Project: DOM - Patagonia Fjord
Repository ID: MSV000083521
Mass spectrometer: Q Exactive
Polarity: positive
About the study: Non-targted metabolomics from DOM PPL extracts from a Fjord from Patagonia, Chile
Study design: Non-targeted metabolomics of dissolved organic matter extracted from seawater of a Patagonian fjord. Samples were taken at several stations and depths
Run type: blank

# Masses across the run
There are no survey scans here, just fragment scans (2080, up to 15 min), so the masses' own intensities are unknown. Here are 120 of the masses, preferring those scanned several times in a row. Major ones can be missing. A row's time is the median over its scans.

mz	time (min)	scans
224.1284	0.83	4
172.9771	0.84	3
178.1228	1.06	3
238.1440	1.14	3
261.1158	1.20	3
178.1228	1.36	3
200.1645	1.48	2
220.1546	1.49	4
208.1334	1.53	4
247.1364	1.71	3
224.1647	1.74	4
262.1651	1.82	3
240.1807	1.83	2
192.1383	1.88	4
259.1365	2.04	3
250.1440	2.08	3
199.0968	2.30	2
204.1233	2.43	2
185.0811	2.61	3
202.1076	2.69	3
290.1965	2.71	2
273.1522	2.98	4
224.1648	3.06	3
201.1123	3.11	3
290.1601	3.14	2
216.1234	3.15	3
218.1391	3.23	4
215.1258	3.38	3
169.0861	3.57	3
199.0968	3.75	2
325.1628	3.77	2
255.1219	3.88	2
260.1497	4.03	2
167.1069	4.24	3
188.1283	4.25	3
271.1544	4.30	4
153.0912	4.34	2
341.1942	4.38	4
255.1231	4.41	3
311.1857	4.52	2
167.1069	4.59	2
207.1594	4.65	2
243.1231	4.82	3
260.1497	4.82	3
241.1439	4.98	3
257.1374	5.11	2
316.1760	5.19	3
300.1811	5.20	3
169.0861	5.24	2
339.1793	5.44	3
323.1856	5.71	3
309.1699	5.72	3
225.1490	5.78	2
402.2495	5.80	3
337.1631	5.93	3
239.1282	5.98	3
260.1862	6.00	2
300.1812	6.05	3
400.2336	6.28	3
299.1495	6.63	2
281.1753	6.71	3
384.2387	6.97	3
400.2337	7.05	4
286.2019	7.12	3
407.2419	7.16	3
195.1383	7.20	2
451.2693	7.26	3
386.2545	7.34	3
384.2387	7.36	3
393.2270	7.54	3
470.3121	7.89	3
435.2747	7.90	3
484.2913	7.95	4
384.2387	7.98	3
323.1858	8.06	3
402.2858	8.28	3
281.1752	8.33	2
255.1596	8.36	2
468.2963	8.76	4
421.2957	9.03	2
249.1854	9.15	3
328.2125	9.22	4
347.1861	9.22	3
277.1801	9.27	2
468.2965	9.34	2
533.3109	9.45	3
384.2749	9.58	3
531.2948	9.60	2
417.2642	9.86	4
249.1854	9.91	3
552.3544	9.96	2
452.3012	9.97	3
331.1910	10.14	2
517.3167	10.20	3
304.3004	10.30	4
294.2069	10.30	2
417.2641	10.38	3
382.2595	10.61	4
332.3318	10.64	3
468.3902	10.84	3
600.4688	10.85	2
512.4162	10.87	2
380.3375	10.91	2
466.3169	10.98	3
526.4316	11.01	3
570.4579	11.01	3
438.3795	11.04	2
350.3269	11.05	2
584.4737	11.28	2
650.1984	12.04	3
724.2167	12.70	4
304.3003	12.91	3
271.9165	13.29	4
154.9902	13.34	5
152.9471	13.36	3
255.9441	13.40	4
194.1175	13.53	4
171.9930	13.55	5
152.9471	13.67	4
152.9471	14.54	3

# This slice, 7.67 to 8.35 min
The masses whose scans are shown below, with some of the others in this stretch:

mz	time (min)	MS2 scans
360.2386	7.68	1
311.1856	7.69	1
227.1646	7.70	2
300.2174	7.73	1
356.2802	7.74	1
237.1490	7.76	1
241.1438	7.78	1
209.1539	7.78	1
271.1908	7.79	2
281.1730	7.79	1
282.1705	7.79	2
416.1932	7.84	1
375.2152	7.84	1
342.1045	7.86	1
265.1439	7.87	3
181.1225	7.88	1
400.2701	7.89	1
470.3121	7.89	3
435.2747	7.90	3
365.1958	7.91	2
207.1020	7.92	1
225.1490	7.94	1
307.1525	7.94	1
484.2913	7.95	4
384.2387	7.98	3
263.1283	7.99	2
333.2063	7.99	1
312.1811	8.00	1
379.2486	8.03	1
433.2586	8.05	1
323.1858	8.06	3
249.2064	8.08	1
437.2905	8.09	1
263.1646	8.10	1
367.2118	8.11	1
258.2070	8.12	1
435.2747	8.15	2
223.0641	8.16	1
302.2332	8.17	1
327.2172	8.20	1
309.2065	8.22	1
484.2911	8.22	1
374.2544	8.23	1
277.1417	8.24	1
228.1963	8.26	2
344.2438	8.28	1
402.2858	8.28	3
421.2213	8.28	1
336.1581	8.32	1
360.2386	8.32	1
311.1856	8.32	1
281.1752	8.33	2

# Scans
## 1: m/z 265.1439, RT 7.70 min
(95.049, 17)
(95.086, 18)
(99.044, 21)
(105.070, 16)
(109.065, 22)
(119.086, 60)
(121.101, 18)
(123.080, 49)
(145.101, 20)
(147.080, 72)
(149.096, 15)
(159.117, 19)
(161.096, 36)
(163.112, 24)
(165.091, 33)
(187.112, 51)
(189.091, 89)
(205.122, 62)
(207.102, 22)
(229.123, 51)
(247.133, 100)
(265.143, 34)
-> Ion formula C15H21O4+; adduct and structure open.
Peak formulas, by exact mass:
- 265.143 C15H21O4+ (precursor)
- 247.133 C15H19O3+ (H2O lost)
- 229.123 C15H17O2+ (2 H2O lost)
- 207.102 C12H15O3+ (C3H6O lost)
- 205.122 C13H17O2+ (C2H4O2 lost)
- 189.091 C12H13O2+ (C3H8O2 lost)
- 187.112 C13H15O+ (C2H6O3 lost)
- 163.112 C11H15O+
- 161.096 C11H13O+
- 159.117 C12H15+
- 147.080 C10H11O+
- 119.086 C9H11+
- 109.065 C7H9O+
- 105.070 C8H9+
- 99.044 C5H7O2+
- 95.086 C7H11+
- 95.049 C6H7O+

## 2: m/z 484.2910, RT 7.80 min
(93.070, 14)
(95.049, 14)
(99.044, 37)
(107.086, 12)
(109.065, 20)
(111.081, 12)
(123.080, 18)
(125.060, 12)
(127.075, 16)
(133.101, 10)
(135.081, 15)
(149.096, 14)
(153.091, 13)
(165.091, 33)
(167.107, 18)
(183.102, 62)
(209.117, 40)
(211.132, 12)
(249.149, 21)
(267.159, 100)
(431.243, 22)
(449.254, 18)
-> C25H42NO8+; most likely C25H38O8 as [M+NH4]+. No structure assigned.
Peak formulas, by exact mass:
- 449.254 C25H37O7+ (H2O + NH3 lost)
- 431.243 C25H35O6+ (2 H2O + NH3 lost)
- 267.159 C15H23O4+
- 249.149 C15H21O3+
- 211.132 C12H19O3+
- 209.117 C12H17O3+
- 183.102 C10H15O3+
- 167.107 C10H15O2+
- 153.091 C9H13O2+
- 125.060 C7H9O2+
- 111.081 C7H11O+
- 109.065 C7H9O+
- 107.086 C8H11+
- 99.044 C5H7O2+
- 95.049 C6H7O+
- 93.070 C7H9+

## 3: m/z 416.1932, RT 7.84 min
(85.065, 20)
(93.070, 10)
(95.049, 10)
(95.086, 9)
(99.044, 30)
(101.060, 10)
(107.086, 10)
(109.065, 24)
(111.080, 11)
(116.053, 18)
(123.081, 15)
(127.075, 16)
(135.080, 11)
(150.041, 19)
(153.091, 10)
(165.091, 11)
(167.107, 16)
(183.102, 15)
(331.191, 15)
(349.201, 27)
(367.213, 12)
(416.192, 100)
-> Low-mass fragments fit 167.107 C10H15O2+, 153.091 C9H13O2+, 111.080 C7H11O+, 109.065 C7H9O+, 107.086 C8H11+, 101.060 C5H9O2+, 99.044 C5H7O2+, 95.086 C7H11+, 95.049 C6H7O+, 93.070 C7H9+, 85.065 C5H9O+.

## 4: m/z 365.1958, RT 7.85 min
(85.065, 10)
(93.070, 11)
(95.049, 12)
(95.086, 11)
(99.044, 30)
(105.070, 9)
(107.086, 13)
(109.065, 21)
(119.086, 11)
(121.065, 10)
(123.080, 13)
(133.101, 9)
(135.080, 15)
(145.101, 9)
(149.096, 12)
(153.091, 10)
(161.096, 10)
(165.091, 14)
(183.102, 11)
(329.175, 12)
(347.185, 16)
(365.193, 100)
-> Candidate ion formulas, none certain: C20H29O6+, score 0.89. The first would be C20H28O6 as [M+H]+. Under C20H29O6+: assigned ions: 347.185 C20H27O5+, 329.175 C20H25O4+, 183.102 C10H15O3+, 161.096 C11H13O+, 153.091 C9H13O2+, 121.065 C8H9O+, 119.086 C9H11+, 109.065 C7H9O+, 107.086 C8H11+, 105.070 C8H9+, 99.044 C5H7O2+, 95.086 C7H11+, 95.049 C6H7O+, 93.070 C7H9+, 85.065 C5H9O+. Mass differences fit H2O to 347.185, 2 H2O to 329.175.

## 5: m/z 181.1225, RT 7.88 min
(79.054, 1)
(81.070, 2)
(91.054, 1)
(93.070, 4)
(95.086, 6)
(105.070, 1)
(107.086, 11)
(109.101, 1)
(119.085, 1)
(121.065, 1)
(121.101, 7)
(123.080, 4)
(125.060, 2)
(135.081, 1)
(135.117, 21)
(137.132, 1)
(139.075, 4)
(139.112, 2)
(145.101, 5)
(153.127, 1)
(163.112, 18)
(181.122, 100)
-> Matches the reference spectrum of Dihydroactinidiolide. Formula C11H16O2, ion [M+H]+, structure CC1(C)CCCC2(C)OC(=O)C=C12.
Peak formulas, by exact mass:
- 181.122 C11H17O2+ (precursor)
- 163.112 C11H15O+ (H2O lost)
- 153.127 C10H17O+ (CO lost)
- 139.075 C8H11O2+ (C3H6 lost)
- 137.132 C10H17+ (CO2 lost)
- 135.117 C10H15+ (CH2O2 lost)
- 125.060 C7H9O2+ (C4H8 lost)
- 121.065 C8H9O+ (C3H8O lost)
- 119.085 C9H11+ (C2H6O2 lost)
- 109.101 C8H13+ (C3H4O2 lost)
- 107.086 C8H11+ (C3H6O2 lost)
- 105.070 C8H9+ (C3H8O2 lost)
- 95.086 C7H11+ (C4H6O2 lost)
- 93.070 C7H9+ (C4H8O2 lost)
- 91.054 C7H7+ (C4H10O2 lost)
- 81.070 C6H9+
- 79.054 C6H7+

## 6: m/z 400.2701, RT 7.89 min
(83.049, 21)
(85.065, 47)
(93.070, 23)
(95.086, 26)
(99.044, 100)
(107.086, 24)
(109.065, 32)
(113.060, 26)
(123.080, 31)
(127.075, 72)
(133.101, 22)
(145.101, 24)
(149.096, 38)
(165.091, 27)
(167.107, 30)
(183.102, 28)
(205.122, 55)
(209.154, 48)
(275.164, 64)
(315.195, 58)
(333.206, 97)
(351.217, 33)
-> C21H38NO6+; most likely C21H34O6 as [M+NH4]+. No structure assigned.
Peak formulas, by exact mass:
- 351.217 C20H31O5+
- 333.206 C20H29O4+
- 315.195 C20H27O3+
- 209.154 C13H21O2+
- 205.122 C13H17O2+
- 183.102 C10H15O3+
- 167.107 C10H15O2+
- 113.060 C6H9O2+
- 109.065 C7H9O+
- 107.086 C8H11+
- 99.044 C5H7O2+
- 95.086 C7H11+
- 93.070 C7H9+
- 85.065 C5H9O+
- 83.049 C5H7O+

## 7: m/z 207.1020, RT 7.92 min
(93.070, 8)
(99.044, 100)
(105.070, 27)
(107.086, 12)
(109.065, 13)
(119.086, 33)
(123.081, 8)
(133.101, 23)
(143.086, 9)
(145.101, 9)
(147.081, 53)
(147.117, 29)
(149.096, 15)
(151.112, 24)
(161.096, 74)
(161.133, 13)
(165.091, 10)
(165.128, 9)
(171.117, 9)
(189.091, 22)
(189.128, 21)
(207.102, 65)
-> Ion formula C12H15O3+; adduct and structure open.
Peak formulas, by exact mass:
- 207.102 C12H15O3+ (precursor)
- 189.091 C12H13O2+ (H2O lost)
- 161.096 C11H13O+ (CH2O2 lost)
- 151.112 C10H15O+ (C2O2 lost)
- 147.081 C10H11O+ (C2H4O2 lost)
- 143.086 C11H11+ (CH2O2 + H2O lost)
- 119.086 C9H11+ (C3H4O3 lost)
- 109.065 C7H9O+ (C5H6O2 lost)
- 107.086 C8H11+
- 105.070 C8H9+
- 99.044 C5H7O2+
- 93.070 C7H9+

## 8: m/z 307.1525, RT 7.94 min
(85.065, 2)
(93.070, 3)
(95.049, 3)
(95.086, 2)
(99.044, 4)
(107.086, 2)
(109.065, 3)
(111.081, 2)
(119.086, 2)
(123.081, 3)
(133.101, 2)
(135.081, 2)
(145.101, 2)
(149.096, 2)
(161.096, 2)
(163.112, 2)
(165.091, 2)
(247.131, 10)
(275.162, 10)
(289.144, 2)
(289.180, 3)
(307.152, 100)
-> C15H24NaO5+; most likely C15H24O5 as [M+Na]+. No structure assigned.
Peak formulas, by exact mass:
- 307.152 C15H24NaO5+ (precursor)
- 247.131 C13H20NaO3+ (C2H4O2 lost)
- 163.112 C11H15O+
- 161.096 C11H13O+
- 119.086 C9H11+
- 111.081 C7H11O+
- 109.065 C7H9O+
- 107.086 C8H11+
- 99.044 C5H7O2+
- 95.086 C7H11+
- 95.049 C6H7O+
- 93.070 C7H9+
- 85.065 C5H9O+

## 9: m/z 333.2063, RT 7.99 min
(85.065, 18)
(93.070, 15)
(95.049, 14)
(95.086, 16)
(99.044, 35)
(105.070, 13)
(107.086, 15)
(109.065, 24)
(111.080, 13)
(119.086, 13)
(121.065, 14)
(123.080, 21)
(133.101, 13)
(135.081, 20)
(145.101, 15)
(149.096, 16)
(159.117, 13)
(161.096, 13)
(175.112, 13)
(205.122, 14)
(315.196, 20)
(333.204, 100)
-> Ion formula C20H29O4+; adduct and structure open.
Peak formulas, by exact mass:
- 333.204 C20H29O4+ (precursor)
- 315.196 C20H27O3+ (H2O lost)
- 205.122 C13H17O2+
- 175.112 C12H15O+
- 161.096 C11H13O+
- 159.117 C12H15+
- 121.065 C8H9O+
- 119.086 C9H11+
- 111.080 C7H11O+
- 109.065 C7H9O+
- 107.086 C8H11+
- 105.070 C8H9+
- 99.044 C5H7O2+
- 95.086 C7H11+
- 95.049 C6H7O+
- 93.070 C7H9+
- 85.065 C5H9O+

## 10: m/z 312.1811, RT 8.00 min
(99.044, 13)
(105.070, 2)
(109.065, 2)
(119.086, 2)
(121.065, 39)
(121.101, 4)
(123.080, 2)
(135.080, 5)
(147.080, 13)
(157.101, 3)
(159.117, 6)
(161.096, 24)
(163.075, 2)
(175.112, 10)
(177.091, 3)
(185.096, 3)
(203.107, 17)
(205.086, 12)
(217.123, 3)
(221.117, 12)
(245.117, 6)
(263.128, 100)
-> Ion formula C16H26NO5+; adduct and structure open.
Peak formulas, by exact mass:
- 263.128 C15H19O4+
- 245.117 C15H17O3+
- 221.117 C13H17O3+ (C3H9NO2 lost)
- 203.107 C13H15O2+
- 175.112 C12H15O+
- 161.096 C11H13O+
- 159.117 C12H15+
- 147.080 C10H11O+
- 121.065 C8H9O+
- 99.044 C5H7O2+

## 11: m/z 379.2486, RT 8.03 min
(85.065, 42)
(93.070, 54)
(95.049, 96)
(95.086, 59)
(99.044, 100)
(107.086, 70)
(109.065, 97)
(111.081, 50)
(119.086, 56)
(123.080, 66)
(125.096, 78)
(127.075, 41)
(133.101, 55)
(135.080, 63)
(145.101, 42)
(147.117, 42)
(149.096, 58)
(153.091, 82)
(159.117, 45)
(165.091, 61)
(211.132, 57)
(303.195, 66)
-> Ion formula C22H35O5+; adduct and structure open.
Peak formulas, by exact mass:
- 303.195 C19H27O3+ (C3H8O2 lost)
- 211.132 C12H19O3+
- 159.117 C12H15+
- 153.091 C9H13O2+
- 147.117 C11H15+
- 119.086 C9H11+
- 111.081 C7H11O+
- 109.065 C7H9O+
- 107.086 C8H11+
- 99.044 C5H7O2+
- 95.086 C7H11+
- 95.049 C6H7O+
- 93.070 C7H9+
- 85.065 C5H9O+

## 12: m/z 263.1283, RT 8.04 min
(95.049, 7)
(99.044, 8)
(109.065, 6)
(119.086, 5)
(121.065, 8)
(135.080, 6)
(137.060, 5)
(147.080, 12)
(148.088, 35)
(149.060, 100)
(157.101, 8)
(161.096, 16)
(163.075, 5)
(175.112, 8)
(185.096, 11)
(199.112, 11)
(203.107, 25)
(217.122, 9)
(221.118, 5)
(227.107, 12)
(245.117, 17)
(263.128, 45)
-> Ion formula C15H19O4+; adduct and structure open.
Peak formulas, by exact mass:
- 263.128 C15H19O4+ (precursor)
- 245.117 C15H17O3+ (H2O lost)
- 227.107 C15H15O2+ (2 H2O lost)
- 221.118 C13H17O3+ (C2H2O lost)
- 217.122 C14H17O2+ (CH2O2 lost)
- 203.107 C13H15O2+ (C2H4O2 lost)
- 199.112 C14H15O+ (CH2O2 + H2O lost)
- 185.096 C13H13O+ (C2H6O3 lost)
- 175.112 C12H15O+ (C3H4O3 lost)
- 163.075 C10H11O2+
- 161.096 C11H13O+
- 157.101 C12H13+
- 149.060 C9H9O2+
- 148.088 C10H12O+•
- 147.080 C10H11O+
- 137.060 C8H9O2+
- 121.065 C8H9O+
- 119.086 C9H11+
- 109.065 C7H9O+
- 99.044 C5H7O2+
- 95.049 C6H7O+

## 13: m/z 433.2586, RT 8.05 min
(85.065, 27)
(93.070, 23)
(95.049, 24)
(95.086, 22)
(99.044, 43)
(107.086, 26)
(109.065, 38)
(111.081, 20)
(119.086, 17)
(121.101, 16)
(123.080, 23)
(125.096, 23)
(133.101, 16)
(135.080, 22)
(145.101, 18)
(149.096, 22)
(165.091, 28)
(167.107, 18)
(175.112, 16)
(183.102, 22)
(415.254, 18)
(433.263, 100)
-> Ion formula C25H37O6+; adduct and structure open.
Peak formulas, by exact mass:
- 433.263 C25H37O6+ (precursor)
- 183.102 C10H15O3+
- 175.112 C12H15O+
- 167.107 C10H15O2+
- 119.086 C9H11+
- 111.081 C7H11O+
- 109.065 C7H9O+
- 107.086 C8H11+
- 99.044 C5H7O2+
- 95.086 C7H11+
- 95.049 C6H7O+
- 93.070 C7H9+
- 85.065 C5H9O+

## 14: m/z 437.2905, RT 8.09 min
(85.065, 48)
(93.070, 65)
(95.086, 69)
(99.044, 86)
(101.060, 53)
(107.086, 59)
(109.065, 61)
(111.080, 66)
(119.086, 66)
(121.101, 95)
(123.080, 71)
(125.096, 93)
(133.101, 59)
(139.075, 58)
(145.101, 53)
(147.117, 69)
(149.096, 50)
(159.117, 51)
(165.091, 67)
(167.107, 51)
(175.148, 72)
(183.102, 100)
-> Ion formula C25H41O6+; adduct and structure open.
Peak formulas, by exact mass:
- 183.102 C10H15O3+
- 175.148 C13H19+
- 167.107 C10H15O2+
- 159.117 C12H15+
- 147.117 C11H15+
- 139.075 C8H11O2+
- 119.086 C9H11+
- 111.080 C7H11O+
- 109.065 C7H9O+
- 107.086 C8H11+
- 101.060 C5H9O2+
- 99.044 C5H7O2+
- 95.086 C7H11+
- 93.070 C7H9+
- 85.065 C5H9O+

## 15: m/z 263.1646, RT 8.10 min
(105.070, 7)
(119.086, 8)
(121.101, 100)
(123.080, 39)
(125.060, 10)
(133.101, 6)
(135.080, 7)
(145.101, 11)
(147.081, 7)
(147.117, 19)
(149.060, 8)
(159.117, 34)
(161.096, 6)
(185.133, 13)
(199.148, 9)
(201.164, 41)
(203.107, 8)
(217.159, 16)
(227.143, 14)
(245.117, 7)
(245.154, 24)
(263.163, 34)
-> Ion formula C16H23O3+; adduct and structure open.
Peak formulas, by exact mass:
- 263.163 C16H23O3+ (precursor)
- 245.154 C16H21O2+ (H2O lost)
- 227.143 C16H19O+ (2 H2O lost)
- 217.159 C15H21O+ (CH2O2 lost)
- 203.107 C13H15O2+ (C3H8O lost)
- 201.164 C15H21+ (CH2O3 lost)
- 199.148 C15H19+ (CH2O2 + H2O lost)
- 185.133 C14H17+ (C2H6O3 lost)
- 161.096 C11H13O+
- 159.117 C12H15+
- 149.060 C9H9O2+
- 147.117 C11H15+
- 147.081 C10H11O+
- 125.060 C7H9O2+
- 119.086 C9H11+
- 105.070 C8H9+

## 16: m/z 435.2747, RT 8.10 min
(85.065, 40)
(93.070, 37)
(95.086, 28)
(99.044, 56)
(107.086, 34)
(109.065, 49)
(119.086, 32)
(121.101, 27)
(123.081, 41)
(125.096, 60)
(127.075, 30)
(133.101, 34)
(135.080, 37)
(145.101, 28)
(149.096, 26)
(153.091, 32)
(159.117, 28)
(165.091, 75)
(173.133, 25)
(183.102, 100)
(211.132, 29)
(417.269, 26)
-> Ion formula C25H39O6+; adduct and structure open.
Peak formulas, by exact mass:
- 211.132 C12H19O3+
- 183.102 C10H15O3+
- 173.133 C13H17+
- 159.117 C12H15+
- 153.091 C9H13O2+
- 119.086 C9H11+
- 109.065 C7H9O+
- 107.086 C8H11+
- 99.044 C5H7O2+
- 95.086 C7H11+
- 93.070 C7H9+
- 85.065 C5H9O+

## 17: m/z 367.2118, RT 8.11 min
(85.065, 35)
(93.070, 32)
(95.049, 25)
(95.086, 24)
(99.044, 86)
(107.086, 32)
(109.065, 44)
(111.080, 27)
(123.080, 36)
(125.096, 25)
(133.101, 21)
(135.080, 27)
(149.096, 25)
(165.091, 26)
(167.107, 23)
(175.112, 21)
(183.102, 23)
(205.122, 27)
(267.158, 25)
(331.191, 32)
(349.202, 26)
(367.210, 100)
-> Ion formula C20H31O6+; adduct and structure open.
Peak formulas, by exact mass:
- 367.210 C20H31O6+ (precursor)
- 349.202 C20H29O5+ (H2O lost)
- 331.191 C20H27O4+ (2 H2O lost)
- 267.158 C15H23O4+
- 205.122 C13H17O2+
- 183.102 C10H15O3+
- 175.112 C12H15O+
- 167.107 C10H15O2+
- 111.080 C7H11O+
- 109.065 C7H9O+
- 107.086 C8H11+
- 99.044 C5H7O2+
- 95.086 C7H11+
- 95.049 C6H7O+
- 93.070 C7H9+
- 85.065 C5H9O+

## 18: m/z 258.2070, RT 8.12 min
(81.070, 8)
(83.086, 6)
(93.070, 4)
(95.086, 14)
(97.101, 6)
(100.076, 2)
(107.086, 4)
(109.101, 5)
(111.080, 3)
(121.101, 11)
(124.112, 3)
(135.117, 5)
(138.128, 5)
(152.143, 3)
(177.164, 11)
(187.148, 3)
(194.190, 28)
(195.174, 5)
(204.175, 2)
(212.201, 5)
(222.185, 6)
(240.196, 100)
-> C14H28NO3+; most likely C14H27NO3 as [M+H]+. No structure assigned. Likely class: Fatty Acyls.
Peak formulas, by exact mass:
- 240.196 C14H26NO2+ (H2O lost)
- 222.185 C14H24NO+ (2 H2O lost)
- 212.201 C13H26NO+ (CH2O2 lost)
- 195.174 C13H23O+ (CH5NO2 lost)
- 194.190 C13H24N+ (CH2O2 + H2O lost)
- 177.164 C13H21+
- 138.128 C9H16N+
- 135.117 C10H15+
- 109.101 C8H13+
- 107.086 C8H11+
- 97.101 C7H13+
- 95.086 C7H11+
- 83.086 C6H11+
- 81.070 C6H9+
Chance of each structure for C14H27NO3 [M+H]+:
- 14-amino-14-oxotetradecanoic acid, NC(=O)CCCCCCCCCCCCC(=O)O (in silico) (0.12)
- 14-amino-7-oxotetradecanoic acid, NCCCCCCCC(=O)CCCCCC(=O)O (0.06)
- not listed (0.82)

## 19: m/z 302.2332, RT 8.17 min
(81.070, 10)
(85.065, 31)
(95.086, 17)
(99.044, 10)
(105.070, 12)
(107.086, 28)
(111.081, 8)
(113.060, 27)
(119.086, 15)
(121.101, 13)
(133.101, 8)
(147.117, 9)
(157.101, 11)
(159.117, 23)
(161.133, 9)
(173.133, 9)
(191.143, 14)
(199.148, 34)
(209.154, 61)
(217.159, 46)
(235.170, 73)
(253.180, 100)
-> Ion formula C16H32NO4+; adduct and structure open.
Peak formulas, by exact mass:
- 253.180 C15H25O3+
- 235.170 C15H23O2+
- 217.159 C15H21O+
- 209.154 C13H21O2+
- 199.148 C15H19+
- 191.143 C13H19O+
- 173.133 C13H17+
- 161.133 C12H17+
- 159.117 C12H15+
- 157.101 C12H13+
- 147.117 C11H15+
- 119.086 C9H11+
- 113.060 C6H9O2+
- 111.081 C7H11O+
- 107.086 C8H11+
- 105.070 C8H9+
- 99.044 C5H7O2+
- 95.086 C7H11+
- 85.065 C5H9O+
- 81.070 C6H9+

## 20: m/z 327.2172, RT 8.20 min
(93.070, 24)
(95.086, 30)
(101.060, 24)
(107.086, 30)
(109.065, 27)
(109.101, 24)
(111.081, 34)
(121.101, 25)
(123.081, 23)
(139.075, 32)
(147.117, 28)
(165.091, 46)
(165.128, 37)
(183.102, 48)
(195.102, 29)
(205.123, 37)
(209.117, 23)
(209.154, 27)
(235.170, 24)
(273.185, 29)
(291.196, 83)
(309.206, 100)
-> Ion formula C18H31O5+; adduct and structure open.
Peak formulas, by exact mass:
- 309.206 C18H29O4+ (H2O lost)
- 291.196 C18H27O3+ (2 H2O lost)
- 273.185 C18H25O2+ (3 H2O lost)
- 235.170 C15H23O2+ (C3H8O3 lost)
- 209.154 C13H21O2+
- 209.117 C12H17O3+
- 195.102 C11H15O3+
- 183.102 C10H15O3+
- 165.128 C11H17O+
- 147.117 C11H15+
- 139.075 C8H11O2+
- 111.081 C7H11O+
- 109.101 C8H13+
- 109.065 C7H9O+
- 107.086 C8H11+
- 101.060 C5H9O2+
- 95.086 C7H11+
- 93.070 C7H9+

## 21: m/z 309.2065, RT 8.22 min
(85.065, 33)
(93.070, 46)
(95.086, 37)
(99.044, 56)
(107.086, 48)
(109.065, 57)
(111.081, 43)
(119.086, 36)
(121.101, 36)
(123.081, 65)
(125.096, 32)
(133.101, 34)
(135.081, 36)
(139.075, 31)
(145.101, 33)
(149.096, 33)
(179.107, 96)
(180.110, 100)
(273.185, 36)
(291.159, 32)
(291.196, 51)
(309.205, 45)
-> Ion formula C18H29O4+; adduct and structure open.
Peak formulas, by exact mass:
- 309.205 C18H29O4+ (precursor)
- 291.196 C18H27O3+ (H2O lost)
- 273.185 C18H25O2+ (2 H2O lost)
- 179.107 C11H15O2+
- 139.075 C8H11O2+
- 119.086 C9H11+
- 111.081 C7H11O+
- 109.065 C7H9O+
- 107.086 C8H11+
- 99.044 C5H7O2+
- 95.086 C7H11+
- 93.070 C7H9+
- 85.065 C5H9O+

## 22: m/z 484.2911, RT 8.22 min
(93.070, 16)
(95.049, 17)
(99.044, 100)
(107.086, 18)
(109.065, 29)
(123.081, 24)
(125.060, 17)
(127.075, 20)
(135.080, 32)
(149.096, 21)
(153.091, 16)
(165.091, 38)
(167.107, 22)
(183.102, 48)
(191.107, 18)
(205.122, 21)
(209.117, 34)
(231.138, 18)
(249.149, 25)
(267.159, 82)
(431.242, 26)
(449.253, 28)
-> C25H42NO8+; most likely C25H38O8 as [M+NH4]+. No structure assigned.
Peak formulas, by exact mass:
- 449.253 C25H37O7+ (H2O + NH3 lost)
- 431.242 C25H35O6+ (2 H2O + NH3 lost)
- 267.159 C15H23O4+
- 249.149 C15H21O3+
- 231.138 C15H19O2+
- 209.117 C12H17O3+
- 205.122 C13H17O2+
- 191.107 C12H15O2+
- 183.102 C10H15O3+
- 167.107 C10H15O2+
- 153.091 C9H13O2+
- 125.060 C7H9O2+
- 109.065 C7H9O+
- 107.086 C8H11+
- 99.044 C5H7O2+
- 95.049 C6H7O+
- 93.070 C7H9+

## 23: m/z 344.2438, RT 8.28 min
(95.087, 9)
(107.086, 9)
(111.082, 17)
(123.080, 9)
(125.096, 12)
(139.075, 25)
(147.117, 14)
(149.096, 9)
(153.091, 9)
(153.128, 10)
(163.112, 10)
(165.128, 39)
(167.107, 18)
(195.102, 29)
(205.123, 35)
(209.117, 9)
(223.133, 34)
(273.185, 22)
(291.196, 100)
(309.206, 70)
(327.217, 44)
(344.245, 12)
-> C18H34NO5+; most likely C18H30O5 as [M+NH4]+. No structure assigned.
Peak formulas, by exact mass:
- 344.245 C18H34NO5+ (precursor)
- 327.217 C18H31O5+ (NH3 lost)
- 309.206 C18H29O4+ (H2O + NH3 lost)
- 291.196 C18H27O3+ (2 H2O + NH3 lost)
- 273.185 C18H25O2+
- 167.107 C10H15O2+
- 165.128 C11H17O+
- 163.112 C11H15O+
- 153.128 C10H17O+
- 153.091 C9H13O2+
- 147.117 C11H15+
- 139.075 C8H11O2+
- 107.086 C8H11+

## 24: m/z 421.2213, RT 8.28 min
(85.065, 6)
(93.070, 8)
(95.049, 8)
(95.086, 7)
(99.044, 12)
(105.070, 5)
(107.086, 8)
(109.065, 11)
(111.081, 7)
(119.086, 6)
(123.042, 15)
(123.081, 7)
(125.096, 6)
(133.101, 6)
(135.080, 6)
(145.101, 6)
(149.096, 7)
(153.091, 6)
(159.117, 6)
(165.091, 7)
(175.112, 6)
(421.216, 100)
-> Candidate ion formulas, none certain: C21H34NaO7+, score 0.10. Low-mass fragments fit 159.117 C12H15+, 153.091 C9H13O2+, 119.086 C9H11+, 111.081 C7H11O+, 109.065 C7H9O+, 107.086 C8H11+, 105.070 C8H9+, 99.044 C5H7O2+, 95.086 C7H11+, 95.049 C6H7O+, 93.070 C7H9+, 85.065 C5H9O+.

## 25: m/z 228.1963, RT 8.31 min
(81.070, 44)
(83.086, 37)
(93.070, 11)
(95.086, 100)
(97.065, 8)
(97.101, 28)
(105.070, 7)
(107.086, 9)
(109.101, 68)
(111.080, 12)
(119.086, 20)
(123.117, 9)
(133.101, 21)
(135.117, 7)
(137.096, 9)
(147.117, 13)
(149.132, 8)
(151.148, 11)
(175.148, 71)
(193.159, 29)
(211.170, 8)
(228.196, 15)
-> Ion formula C13H26NO2+; adduct and structure open. Likely class: Fatty Acyls.
Peak formulas, by exact mass:
- 228.196 C13H26NO2+ (precursor)
- 211.170 C13H23O2+ (NH3 lost)
- 193.159 C13H21O+ (H2O + NH3 lost)
- 175.148 C13H19+ (2 H2O + NH3 lost)
- 151.148 C11H19+ (C2H7NO2 lost)
- 149.132 C11H17+
- 147.117 C11H15+
- 135.117 C10H15+
- 123.117 C9H15+
- 119.086 C9H11+
- 111.080 C7H11O+
- 109.101 C8H13+
- 107.086 C8H11+
- 105.070 C8H9+
- 97.101 C7H13+
- 97.065 C6H9O+
- 95.086 C7H11+
- 93.070 C7H9+
- 83.086 C6H11+
- 81.070 C6H9+

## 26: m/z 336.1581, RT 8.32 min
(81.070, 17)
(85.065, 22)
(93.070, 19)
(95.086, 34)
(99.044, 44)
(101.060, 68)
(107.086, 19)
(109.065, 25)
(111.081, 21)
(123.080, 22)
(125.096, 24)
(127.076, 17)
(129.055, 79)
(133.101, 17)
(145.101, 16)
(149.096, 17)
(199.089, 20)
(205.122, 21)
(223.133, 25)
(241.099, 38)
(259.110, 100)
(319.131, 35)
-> C15H27ClNO5+; most likely C15H23ClO5 as [M+NH4]+. No structure assigned.
Peak formulas, by exact mass:
- 319.131 C15H24ClO5+ (NH3 lost)
- 259.110 C13H20ClO3+ (C2H7NO2 lost)
- 241.099 C13H18ClO2+
- 223.133 C13H19O3+
- 205.122 C13H17O2+
- 199.089 C11H16ClO+
- 129.055 C6H9O3+
- 111.081 C7H11O+
- 109.065 C7H9O+
- 107.086 C8H11+
- 101.060 C5H9O2+
- 99.044 C5H7O2+
- 95.086 C7H11+
- 93.070 C7H9+
- 85.065 C5H9O+
- 81.070 C6H9+

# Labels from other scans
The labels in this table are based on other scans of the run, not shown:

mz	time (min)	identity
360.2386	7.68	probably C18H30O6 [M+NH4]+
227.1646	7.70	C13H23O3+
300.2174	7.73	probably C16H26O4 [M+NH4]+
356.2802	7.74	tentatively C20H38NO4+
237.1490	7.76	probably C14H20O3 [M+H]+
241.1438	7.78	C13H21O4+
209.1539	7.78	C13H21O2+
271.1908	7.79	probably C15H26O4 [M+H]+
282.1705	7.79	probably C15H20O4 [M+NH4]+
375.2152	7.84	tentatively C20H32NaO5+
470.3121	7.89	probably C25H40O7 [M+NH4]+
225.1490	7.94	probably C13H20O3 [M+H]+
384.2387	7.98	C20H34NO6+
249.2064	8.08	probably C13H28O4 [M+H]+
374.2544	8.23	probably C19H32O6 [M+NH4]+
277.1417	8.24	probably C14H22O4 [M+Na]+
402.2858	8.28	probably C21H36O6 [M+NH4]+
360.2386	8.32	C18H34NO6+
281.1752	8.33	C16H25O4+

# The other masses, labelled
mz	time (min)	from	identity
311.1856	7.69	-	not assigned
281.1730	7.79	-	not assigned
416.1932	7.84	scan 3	not assigned
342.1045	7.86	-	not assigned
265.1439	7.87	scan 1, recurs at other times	C15H21O4+ (perhaps background, or a peak's tail)
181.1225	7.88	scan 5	putatively Dihydroactinidiolide, C11H16O2 [M+H]+
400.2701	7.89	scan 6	probably C21H34O6 [M+NH4]+
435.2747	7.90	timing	probably [M+H-H2O]+ of the molecule that gives 470.3121 (C25H40O7)
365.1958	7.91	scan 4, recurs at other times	not assigned (perhaps background, or a peak's tail)
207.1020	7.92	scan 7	C12H15O3+
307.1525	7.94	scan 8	probably C15H24O5 [M+Na]+
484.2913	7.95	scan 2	probably C25H38O8 [M+NH4]+
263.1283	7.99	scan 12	C15H19O4+
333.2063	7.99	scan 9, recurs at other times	C20H29O4+ (perhaps background, or a peak's tail)
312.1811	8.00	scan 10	C16H26NO5+
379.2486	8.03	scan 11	C22H35O5+
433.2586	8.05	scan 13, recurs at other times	C25H37O6+ (perhaps background, or a peak's tail)
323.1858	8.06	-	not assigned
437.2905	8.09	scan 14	C25H41O6+
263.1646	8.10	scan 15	C16H23O3+
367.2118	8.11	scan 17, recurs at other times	C20H31O6+ (perhaps background, or a peak's tail)
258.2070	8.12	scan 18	probably C14H27NO3 [M+H]+
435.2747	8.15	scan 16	C25H39O6+
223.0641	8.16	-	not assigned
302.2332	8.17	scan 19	C16H32NO4+
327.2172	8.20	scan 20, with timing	probably [M+H]+ of the molecule that gives 344.2438 (C18H30O5)
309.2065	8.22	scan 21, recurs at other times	C18H29O4+ (perhaps background, or a peak's tail)
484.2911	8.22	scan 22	probably C25H38O8 [M+NH4]+
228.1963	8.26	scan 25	C13H26NO2+
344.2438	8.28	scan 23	probably C18H30O5 [M+NH4]+
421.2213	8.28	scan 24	not assigned
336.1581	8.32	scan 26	probably C15H23ClO5 [M+NH4]+
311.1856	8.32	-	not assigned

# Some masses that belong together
- At 7.89 min, 2 masses probably come from one molecule, C25H40O7: 470.3121 [M+NH4]+ and 435.2747 [M+H-H2O]+.
- At 8.28 min, 2 masses probably come from one molecule, C18H30O5: 344.2438 [M+NH4]+ and 327.2172 [M+H]+.